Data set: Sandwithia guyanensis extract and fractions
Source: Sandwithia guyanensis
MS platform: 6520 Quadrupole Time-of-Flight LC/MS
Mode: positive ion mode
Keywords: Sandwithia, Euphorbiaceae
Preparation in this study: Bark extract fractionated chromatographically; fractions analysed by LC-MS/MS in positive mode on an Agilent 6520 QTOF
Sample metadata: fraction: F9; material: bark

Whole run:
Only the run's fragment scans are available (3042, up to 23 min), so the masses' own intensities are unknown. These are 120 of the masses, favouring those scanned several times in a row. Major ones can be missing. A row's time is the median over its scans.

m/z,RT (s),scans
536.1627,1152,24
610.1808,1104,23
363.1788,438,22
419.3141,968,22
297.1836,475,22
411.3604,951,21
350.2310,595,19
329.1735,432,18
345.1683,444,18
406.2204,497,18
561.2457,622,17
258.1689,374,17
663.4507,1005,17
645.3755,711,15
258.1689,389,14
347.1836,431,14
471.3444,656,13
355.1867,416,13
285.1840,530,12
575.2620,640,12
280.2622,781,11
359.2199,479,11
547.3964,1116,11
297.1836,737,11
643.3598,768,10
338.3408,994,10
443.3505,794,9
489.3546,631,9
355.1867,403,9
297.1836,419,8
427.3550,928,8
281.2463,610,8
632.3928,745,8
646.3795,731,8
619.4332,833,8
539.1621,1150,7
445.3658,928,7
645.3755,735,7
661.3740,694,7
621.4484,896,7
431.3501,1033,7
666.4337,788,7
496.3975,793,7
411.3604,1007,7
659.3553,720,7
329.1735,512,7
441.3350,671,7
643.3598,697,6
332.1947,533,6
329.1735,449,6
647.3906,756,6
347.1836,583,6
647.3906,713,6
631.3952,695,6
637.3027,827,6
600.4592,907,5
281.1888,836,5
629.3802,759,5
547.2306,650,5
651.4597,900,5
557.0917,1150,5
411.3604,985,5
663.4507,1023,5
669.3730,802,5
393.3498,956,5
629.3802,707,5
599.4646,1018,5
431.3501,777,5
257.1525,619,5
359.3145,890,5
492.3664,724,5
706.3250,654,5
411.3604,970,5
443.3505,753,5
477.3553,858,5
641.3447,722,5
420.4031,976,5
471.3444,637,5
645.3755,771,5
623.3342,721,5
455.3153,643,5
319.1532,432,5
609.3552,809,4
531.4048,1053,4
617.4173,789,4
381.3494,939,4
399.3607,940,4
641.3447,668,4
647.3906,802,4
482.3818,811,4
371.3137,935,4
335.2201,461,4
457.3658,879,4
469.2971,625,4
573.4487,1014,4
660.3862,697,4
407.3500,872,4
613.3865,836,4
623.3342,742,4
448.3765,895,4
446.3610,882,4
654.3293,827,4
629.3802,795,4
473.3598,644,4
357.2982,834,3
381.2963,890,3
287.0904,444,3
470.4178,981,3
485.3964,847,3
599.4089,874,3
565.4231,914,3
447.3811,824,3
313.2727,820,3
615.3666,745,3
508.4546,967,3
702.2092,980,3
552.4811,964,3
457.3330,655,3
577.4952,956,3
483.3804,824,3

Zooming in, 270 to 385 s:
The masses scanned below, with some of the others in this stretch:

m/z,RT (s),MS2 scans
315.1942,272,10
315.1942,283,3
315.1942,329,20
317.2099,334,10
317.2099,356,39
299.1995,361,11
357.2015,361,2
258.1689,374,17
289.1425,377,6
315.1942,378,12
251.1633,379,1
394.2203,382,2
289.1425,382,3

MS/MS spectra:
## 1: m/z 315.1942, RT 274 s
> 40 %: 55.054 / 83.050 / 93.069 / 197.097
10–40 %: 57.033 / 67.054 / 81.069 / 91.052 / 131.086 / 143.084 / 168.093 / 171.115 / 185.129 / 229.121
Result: Ion formula C20H27O3+; adduct and structure open.
Fragment ions: 229.121 C15H17O2+ (C5H10O lost) | 168.093 C13H12+• | 131.086 C10H11+ (C10H16O3 lost) | 93.069 C7H9+ | 83.050 C5H7O+ | 81.069 C6H9+ | 67.054 C5H7+ | 57.033 C3H5O+ | 55.054 C4H7+

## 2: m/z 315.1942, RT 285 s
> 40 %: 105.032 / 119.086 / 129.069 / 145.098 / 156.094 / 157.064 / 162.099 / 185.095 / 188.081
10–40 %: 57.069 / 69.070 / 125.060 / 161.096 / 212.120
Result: Ion formula C20H27O3+; adduct and structure open.
Fragment ions: 212.120 C15H16O+• | 161.096 C11H13O+ (C9H14O2 lost) | 157.064 C11H9O+ (C9H18O2 lost) | 156.094 C12H12+• | 129.069 C10H9+ (C10H18O3 lost) | 125.060 C7H9O2+ (C13H18O lost) | 119.086 C9H11+ (C11H16O3 lost) | 69.070 C5H9+ | 57.069 C4H9+

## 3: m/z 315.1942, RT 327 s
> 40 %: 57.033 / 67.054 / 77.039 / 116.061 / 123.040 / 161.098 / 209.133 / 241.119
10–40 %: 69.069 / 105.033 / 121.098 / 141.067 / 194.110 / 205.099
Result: Ion formula C20H27O3+; adduct and structure open.

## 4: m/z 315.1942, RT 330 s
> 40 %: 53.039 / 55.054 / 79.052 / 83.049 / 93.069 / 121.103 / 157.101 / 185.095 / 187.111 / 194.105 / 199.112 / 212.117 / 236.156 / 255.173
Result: Ion formula C20H27O3+; adduct and structure open.
Fragment ions: 255.173 C18H23O+ (C2H4O2 lost) | 236.156 C18H20+• | 199.112 C14H15O+ (C6H12O2 lost) | 187.111 C13H15O+ (C7H12O2 lost) | 185.095 C13H13O+ (C7H14O2 lost) | 157.101 C12H13+ (C8H14O3 lost) | 93.069 C7H9+ | 83.049 C5H7O+ | 55.054 C4H7+ | 53.039 C4H5+

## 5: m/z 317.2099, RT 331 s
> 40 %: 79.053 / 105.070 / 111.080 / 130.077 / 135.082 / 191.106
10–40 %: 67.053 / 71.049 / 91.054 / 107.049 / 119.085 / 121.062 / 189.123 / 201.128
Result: Ion formula C20H29O3+; adduct and structure open.
Fragment ions: 201.128 C14H17O+ (C6H12O2 lost) | 191.106 C12H15O2+ (C8H14O lost) | 130.077 C10H10+• | 119.085 C9H11+ (C11H18O3 lost) | 111.080 C7H11O+ | 107.049 C7H7O+ | 105.070 C8H9+ | 91.054 C7H7+ | 71.049 C4H7O+

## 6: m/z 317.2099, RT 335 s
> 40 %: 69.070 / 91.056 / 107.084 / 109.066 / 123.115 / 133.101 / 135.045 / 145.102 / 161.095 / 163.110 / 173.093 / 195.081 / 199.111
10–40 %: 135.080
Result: Ion formula C20H29O3+; adduct and structure open.
Fragment ions: 161.095 C11H13O+ (C9H16O2 lost) | 145.102 C11H13+ (C9H16O3 lost) | 135.080 C9H11O+ (C11H18O2 lost) | 133.101 C10H13+ (C10H16O3 lost) | 109.066 C7H9O+ | 69.070 C5H9+

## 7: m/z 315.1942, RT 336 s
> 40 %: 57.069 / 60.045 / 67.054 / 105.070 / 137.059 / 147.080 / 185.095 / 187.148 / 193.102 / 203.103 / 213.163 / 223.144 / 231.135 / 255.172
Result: Ion formula C20H27O3+; adduct and structure open.
Fragment ions: 213.163 C16H21+ (C4H6O3 lost) | 187.148 C14H19+ (C6H8O3 lost) | 185.095 C13H13O+ (C7H14O2 lost) | 147.080 C10H11O+ (C10H16O2 lost) | 137.059 C8H9O2+ (C12H18O lost) | 105.070 C8H9+ | 67.054 C5H7+ | 57.069 C4H9+

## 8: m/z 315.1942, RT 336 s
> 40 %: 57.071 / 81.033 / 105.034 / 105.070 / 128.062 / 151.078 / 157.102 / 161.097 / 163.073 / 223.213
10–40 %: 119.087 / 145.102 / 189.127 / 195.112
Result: Ion formula C20H27O3+; adduct and structure open.
Fragment ions: 189.127 C13H17O+ (C7H10O2 lost) | 157.102 C12H13+ (C8H14O3 lost) | 145.102 C11H13+ (C9H14O3 lost) | 128.062 C10H8+• | 105.070 C8H9+ | 105.034 C7H5O+ | 81.033 C5H5O+ | 57.071 C4H9+

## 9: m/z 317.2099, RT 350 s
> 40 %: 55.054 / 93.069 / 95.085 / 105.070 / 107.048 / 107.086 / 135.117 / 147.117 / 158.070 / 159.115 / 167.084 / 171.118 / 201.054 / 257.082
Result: Ion formula C20H29O3+; adduct and structure open.
Fragment ions: 171.118 C13H15+ (C7H14O3 lost) | 147.117 C11H15+ (C9H14O3 lost) | 135.117 C10H15+ (C10H14O3 lost) | 107.086 C8H11+ | 105.070 C8H9+ | 95.085 C7H11+ | 93.069 C7H9+ | 55.054 C4H7+

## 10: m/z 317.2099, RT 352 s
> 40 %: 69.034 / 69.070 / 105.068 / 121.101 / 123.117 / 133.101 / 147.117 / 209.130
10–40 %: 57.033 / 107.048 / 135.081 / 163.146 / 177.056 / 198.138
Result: Ion formula C20H29O3+; adduct and structure open.
Fragment ions: 177.056 C10H9O3+ (C10H20 lost) | 147.117 C11H15+ (C9H14O3 lost) | 135.081 C9H11O+ (C11H18O2 lost) | 133.101 C10H13+ (C10H16O3 lost) | 123.117 C9H15+ (C11H14O3 lost) | 121.101 C9H13+ (C11H16O3 lost) | 69.070 C5H9+ | 69.034 C4H5O+ | 57.033 C3H5O+
Candidates for C20H28O3 [M+H]+, with the chance of each: hydroxyretinoate, CC(C=CC1=C(C)C(O)CCC1(C)C)=CC=CC(C)=CC(=O)O: 0.19 | C=C1C(=O)C23CCC4C(C)(C(=O)O)CCCC4(C)C2CCC1C3: 0.12 | Spongia-13(16),14-dien-19-oic acid, CC1(C(=O)O)CCCC2(C)C1CCC1(C)c3cocc3CCC12: 0.11 | other: 0.58

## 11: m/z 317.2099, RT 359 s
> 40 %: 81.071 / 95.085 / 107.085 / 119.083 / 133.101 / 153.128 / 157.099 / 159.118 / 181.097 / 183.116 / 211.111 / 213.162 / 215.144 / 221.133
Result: Ion formula C20H29O3+; adduct and structure open.
Fragment ions: 221.133 C17H17+ | 215.144 C15H19O+ (C5H10O2 lost) | 183.116 C14H15+ (C6H14O3 lost) | 159.118 C12H15+ (C8H14O3 lost) | 153.128 C10H17O+ (C10H12O2 lost) | 133.101 C10H13+ (C10H16O3 lost) | 107.085 C8H11+ | 95.085 C7H11+ | 81.071 C6H9+

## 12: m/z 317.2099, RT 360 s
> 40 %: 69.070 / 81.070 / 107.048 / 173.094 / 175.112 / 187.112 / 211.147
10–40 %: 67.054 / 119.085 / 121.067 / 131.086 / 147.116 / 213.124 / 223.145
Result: Ion formula C20H29O3+; adduct and structure open.
Fragment ions: 187.112 C13H15O+ (C7H14O2 lost) | 175.112 C12H15O+ (C8H14O2 lost) | 147.116 C11H15+ (C9H14O3 lost) | 131.086 C10H11+ (C10H18O3 lost) | 119.085 C9H11+ (C11H18O3 lost) | 107.048 C7H7O+ | 81.070 C6H9+ | 69.070 C5H9+ | 67.054 C5H7+

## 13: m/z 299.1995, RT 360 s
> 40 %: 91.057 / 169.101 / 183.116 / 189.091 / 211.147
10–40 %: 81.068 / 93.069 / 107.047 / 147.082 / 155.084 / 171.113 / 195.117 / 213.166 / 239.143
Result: Ion formula C20H27O2+; adduct and structure open.
Fragment ions: 239.143 C17H19O+ (C3H8O lost) | 211.147 C16H19+ (C4H8O2 lost) | 195.117 C15H15+ (C5H12O2 lost) | 189.091 C12H13O2+ (C8H14 lost) | 183.116 C14H15+ (C6H12O2 lost) | 169.101 C13H13+ (C7H14O2 lost) | 93.069 C7H9+

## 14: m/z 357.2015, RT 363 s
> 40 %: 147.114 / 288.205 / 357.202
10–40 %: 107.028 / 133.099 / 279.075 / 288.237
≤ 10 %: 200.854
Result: Tentative composition C20H30NaO4+. This scan alone may not settle the call.

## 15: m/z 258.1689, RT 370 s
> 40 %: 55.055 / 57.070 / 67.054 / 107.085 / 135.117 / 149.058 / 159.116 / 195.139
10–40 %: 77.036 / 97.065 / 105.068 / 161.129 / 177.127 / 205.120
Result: Ion formula C13H24NO4+; adduct and structure open.
Fragment ions: 177.127 C12H17O+ | 159.116 C12H15+ | 135.117 C10H15+ (C3H9NO4 lost) | 107.085 C8H11+ (C5H13NO4 lost) | 97.065 C6H9O+ (C7H15NO3 lost) | 67.054 C5H7+ (C8H17NO4 lost) | 57.070 C4H9+ | 55.055 C4H7+

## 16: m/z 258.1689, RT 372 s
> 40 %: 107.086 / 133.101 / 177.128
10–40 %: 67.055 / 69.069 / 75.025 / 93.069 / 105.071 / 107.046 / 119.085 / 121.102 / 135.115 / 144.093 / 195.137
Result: Ion C13H24NO4+, likely [M+NH4]+ of C13H20O4; structure open.
Fragment ions: 195.137 C12H19O2+ (CH5NO2 lost) | 177.128 C12H17O+ | 144.093 C11H12+• | 133.101 C10H13+ | 121.102 C9H13+ (C4H11NO4 lost) | 107.086 C8H11+ (C5H13NO4 lost) | 105.071 C8H9+ | 93.069 C7H9+ (C6H15NO4 lost) | 69.069 C5H9+ (C8H15NO4 lost) | 67.055 C5H7+ (C8H17NO4 lost)

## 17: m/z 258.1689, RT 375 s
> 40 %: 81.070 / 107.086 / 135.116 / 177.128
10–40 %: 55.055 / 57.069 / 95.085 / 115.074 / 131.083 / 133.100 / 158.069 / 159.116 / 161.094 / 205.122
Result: Ion C13H24NO4+, likely [M+NH4]+ of C13H20O4; structure open.
Fragment ions: 205.122 C13H17O2+ (2 H2O + NH3 lost) | 177.128 C12H17O+ | 159.116 C12H15+ | 135.116 C10H15+ (C3H9NO4 lost) | 107.086 C8H11+ (C5H13NO4 lost) | 95.085 C7H11+ (C6H13NO4 lost) | 81.070 C6H9+ (C7H15NO4 lost) | 57.069 C4H9+ | 55.055 C4H7+

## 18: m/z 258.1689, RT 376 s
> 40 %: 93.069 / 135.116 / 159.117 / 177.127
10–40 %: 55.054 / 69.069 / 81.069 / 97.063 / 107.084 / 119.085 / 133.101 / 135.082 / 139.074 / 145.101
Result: Ion C13H24NO4+, likely [M+NH4]+ of C13H20O4; structure open.
Fragment ions: 177.127 C12H17O+ | 159.117 C12H15+ | 145.101 C11H13+ | 135.116 C10H15+ (C3H9NO4 lost) | 133.101 C10H13+ | 93.069 C7H9+ (C6H15NO4 lost) | 81.069 C6H9+ (C7H15NO4 lost) | 69.069 C5H9+ (C8H15NO4 lost) | 55.054 C4H7+

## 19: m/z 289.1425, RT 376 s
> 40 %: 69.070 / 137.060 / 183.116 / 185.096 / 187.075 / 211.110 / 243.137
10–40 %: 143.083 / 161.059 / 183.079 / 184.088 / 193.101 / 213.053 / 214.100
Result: Ion formula C17H21O4+; adduct and structure open.
Fragment ions: 243.137 C16H19O2+ (CH2O2 lost) | 193.101 C15H13+ | 187.075 C12H11O2+ (C5H10O2 lost) | 185.096 C13H13O+ (C4H8O3 lost) | 184.088 C13H12O+• | 183.116 C14H15+ (C3H6O4 lost) | 161.059 C10H9O2+ (C7H12O2 lost) | 137.060 C8H9O2+ (C9H12O2 lost) | 69.070 C5H9+

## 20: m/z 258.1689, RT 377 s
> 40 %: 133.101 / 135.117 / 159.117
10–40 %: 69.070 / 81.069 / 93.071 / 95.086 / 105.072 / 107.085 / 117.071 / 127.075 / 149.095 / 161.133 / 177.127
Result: Ion C13H24NO4+, likely [M+NH4]+ of C13H20O4; structure open.
Fragment ions: 177.127 C12H17O+ | 161.133 C12H17+ | 159.117 C12H15+ | 135.117 C10H15+ (C3H9NO4 lost) | 133.101 C10H13+ | 127.075 C7H11O2+ (C6H13NO2 lost) | 107.085 C8H11+ (C5H13NO4 lost) | 95.086 C7H11+ (C6H13NO4 lost) | 93.071 C7H9+ (C6H15NO4 lost) | 69.070 C5H9+ (C8H15NO4 lost)

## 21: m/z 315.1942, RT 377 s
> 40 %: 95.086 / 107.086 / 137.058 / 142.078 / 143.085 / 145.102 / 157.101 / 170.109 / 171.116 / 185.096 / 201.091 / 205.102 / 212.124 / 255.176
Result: Ion formula C20H27O3+; adduct and structure open.
Fragment ions: 201.091 C13H13O2+ (C7H14O lost) | 185.096 C13H13O+ (C7H14O2 lost) | 171.116 C13H15+ (C7H12O3 lost) | 170.109 C13H14+• | 157.101 C12H13+ (C8H14O3 lost) | 145.102 C11H13+ (C9H14O3 lost) | 143.085 C11H11+ (C9H16O3 lost) | 142.078 C11H10+• | 107.086 C8H11+ | 95.086 C7H11+
Candidates for C20H26O3 [M+H]+, with the chance of each: Momilactone A, C=CC1(C)CCC2C(=CC3OC(=O)C4(C)C(=O)CCC2(C)C34)C1: 0.14 | other: 0.86

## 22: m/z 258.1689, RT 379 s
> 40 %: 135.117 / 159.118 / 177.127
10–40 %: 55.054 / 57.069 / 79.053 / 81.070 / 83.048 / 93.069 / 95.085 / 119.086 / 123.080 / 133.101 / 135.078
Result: Ion C13H24NO4+, likely [M+NH4]+ of C13H20O4; structure open.
Fragment ions: 177.127 C12H17O+ | 135.117 C10H15+ (C3H9NO4 lost) | 133.101 C10H13+ | 123.080 C8H11O+ (C5H13NO3 lost) | 119.086 C9H11+ | 95.085 C7H11+ (C6H13NO4 lost) | 93.069 C7H9+ (C6H15NO4 lost) | 81.070 C6H9+ (C7H15NO4 lost) | 79.053 C6H7+ (C7H17NO4 lost) | 57.069 C4H9+ | 55.054 C4H7+

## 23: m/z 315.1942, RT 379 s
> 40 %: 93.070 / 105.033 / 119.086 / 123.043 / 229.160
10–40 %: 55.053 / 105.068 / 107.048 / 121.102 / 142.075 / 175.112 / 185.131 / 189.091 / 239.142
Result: Ion formula C20H27O3+; adduct and structure open.
Fragment ions: 229.160 C16H21O+ (C4H6O2 lost) | 189.091 C12H13O2+ (C8H14O lost) | 175.112 C12H15O+ (C8H12O2 lost) | 123.043 C7H7O2+ (C13H20O lost) | 119.086 C9H11+ (C11H16O3 lost) | 105.033 C7H5O+ | 93.070 C7H9+ | 55.053 C4H7+

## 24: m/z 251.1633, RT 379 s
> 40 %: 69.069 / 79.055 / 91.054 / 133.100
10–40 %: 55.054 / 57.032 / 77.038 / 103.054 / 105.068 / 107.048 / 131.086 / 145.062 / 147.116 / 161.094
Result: Ion formula C15H23O3+; adduct and structure open.
Fragment ions: 147.116 C11H15+ (C4H8O3 lost) | 131.086 C10H11+ (C5H12O3 lost) | 103.054 C8H7+ (C7H16O3 lost) | 91.054 C7H7+ (C8H16O3 lost) | 79.055 C6H7+ (C9H16O3 lost) | 77.038 C6H5+ (C9H18O3 lost) | 69.069 C5H9+ (C10H14O3 lost) | 55.054 C4H7+ (C11H16O3 lost)

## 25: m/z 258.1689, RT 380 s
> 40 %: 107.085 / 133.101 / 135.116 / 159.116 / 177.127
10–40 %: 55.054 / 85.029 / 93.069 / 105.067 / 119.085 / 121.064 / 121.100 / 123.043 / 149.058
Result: Ion C13H24NO4+, likely [M+NH4]+ of C13H20O4; structure open.
Fragment ions: 177.127 C12H17O+ | 159.116 C12H15+ | 135.116 C10H15+ (C3H9NO4 lost) | 133.101 C10H13+ | 121.064 C8H9O+ | 119.085 C9H11+ | 107.085 C8H11+ (C5H13NO4 lost) | 93.069 C7H9+ (C6H15NO4 lost) | 85.029 C4H5O2+ (C9H19NO2 lost) | 55.054 C4H7+

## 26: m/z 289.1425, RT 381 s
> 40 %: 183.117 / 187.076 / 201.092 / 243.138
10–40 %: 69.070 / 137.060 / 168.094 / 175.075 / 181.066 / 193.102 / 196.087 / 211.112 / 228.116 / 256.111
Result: Ion C17H21O4+, likely [M+H]+ of C17H20O4; structure open.
Fragment ions: 256.111 C16H16O3+• | 243.138 C16H19O2+ (CH2O2 lost) | 211.112 C15H15O+ (C2H6O3 lost) | 201.092 C13H13O2+ (C4H8O2 lost) | 193.102 C15H13+ | 187.076 C12H11O2+ (C5H10O2 lost) | 183.117 C14H15+ (C3H6O4 lost) | 175.075 C11H11O2+ (C6H10O2 lost) | 168.094 C13H12+• | 137.060 C8H9O2+ (C9H12O2 lost) | 69.070 C5H9+

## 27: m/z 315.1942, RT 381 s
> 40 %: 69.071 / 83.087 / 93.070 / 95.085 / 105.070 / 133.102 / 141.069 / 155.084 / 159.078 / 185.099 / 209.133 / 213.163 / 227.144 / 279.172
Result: Ion formula C20H27O3+; adduct and structure open.
Fragment ions: 227.144 C16H19O+ (C4H8O2 lost) | 213.163 C16H21+ (C4H6O3 lost) | 209.133 C16H17+ (C4H10O3 lost) | 133.102 C10H13+ (C10H14O3 lost) | 105.070 C8H9+ | 95.085 C7H11+ | 93.070 C7H9+ | 69.071 C5H9+

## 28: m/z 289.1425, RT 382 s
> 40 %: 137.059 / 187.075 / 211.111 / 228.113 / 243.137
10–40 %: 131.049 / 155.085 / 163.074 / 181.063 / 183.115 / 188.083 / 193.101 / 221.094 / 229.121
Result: Ion C17H21O4+, likely [M+H]+ of C17H20O4; structure open.
Fragment ions: 243.137 C16H19O2+ (CH2O2 lost) | 211.111 C15H15O+ (C2H6O3 lost) | 193.101 C15H13+ | 188.083 C12H12O2+• | 187.075 C12H11O2+ (C5H10O2 lost) | 155.085 C12H11+ (C5H10O4 lost) | 131.049 C9H7O+ (C8H14O3 lost)

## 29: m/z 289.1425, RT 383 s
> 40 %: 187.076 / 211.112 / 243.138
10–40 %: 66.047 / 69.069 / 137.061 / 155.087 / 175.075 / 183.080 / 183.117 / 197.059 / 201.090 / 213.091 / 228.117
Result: Ion C17H21O4+, likely [M+H]+ of C17H20O4; structure open.
Fragment ions: 243.138 C16H19O2+ (CH2O2 lost) | 213.091 C14H13O2+ (C3H8O2 lost) | 211.112 C15H15O+ (C2H6O3 lost) | 201.090 C13H13O2+ (C4H8O2 lost) | 187.076 C12H11O2+ (C5H10O2 lost) | 183.117 C14H15+ (C3H6O4 lost) | 183.080 C13H11O+ (C4H10O3 lost) | 175.075 C11H11O2+ (C6H10O2 lost) | 137.061 C8H9O2+ (C9H12O2 lost) | 69.069 C5H9+

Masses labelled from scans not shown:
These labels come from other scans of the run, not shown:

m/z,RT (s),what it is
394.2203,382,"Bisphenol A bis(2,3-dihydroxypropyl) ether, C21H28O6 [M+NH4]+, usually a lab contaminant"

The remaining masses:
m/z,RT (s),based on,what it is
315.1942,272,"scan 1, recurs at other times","C20H27O3+ (perhaps background, or a peak's tail)"
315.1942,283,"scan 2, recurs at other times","C20H27O3+ (perhaps background, or a peak's tail)"
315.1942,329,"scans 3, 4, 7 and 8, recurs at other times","probably C20H27O3+ (perhaps background, or a peak's tail)"
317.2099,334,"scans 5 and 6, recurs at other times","C20H29O3+ (perhaps background, or a peak's tail)"
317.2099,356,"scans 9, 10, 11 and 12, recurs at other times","C20H29O3+ (perhaps background, or a peak's tail)"
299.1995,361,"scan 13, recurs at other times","C20H27O2+ (perhaps background, or a peak's tail)"
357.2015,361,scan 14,tentatively C20H30NaO4+
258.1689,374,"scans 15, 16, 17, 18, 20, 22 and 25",probably C13H20O4 [M+NH4]+
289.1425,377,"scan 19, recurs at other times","C17H21O4+ (perhaps background, or a peak's tail)"
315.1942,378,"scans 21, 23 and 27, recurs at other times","C20H27O3+ (perhaps background, or a peak's tail)"
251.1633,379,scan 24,C15H23O3+
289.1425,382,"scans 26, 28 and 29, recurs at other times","probably C17H20O4 [M+H]+ (perhaps background, or a peak's tail)"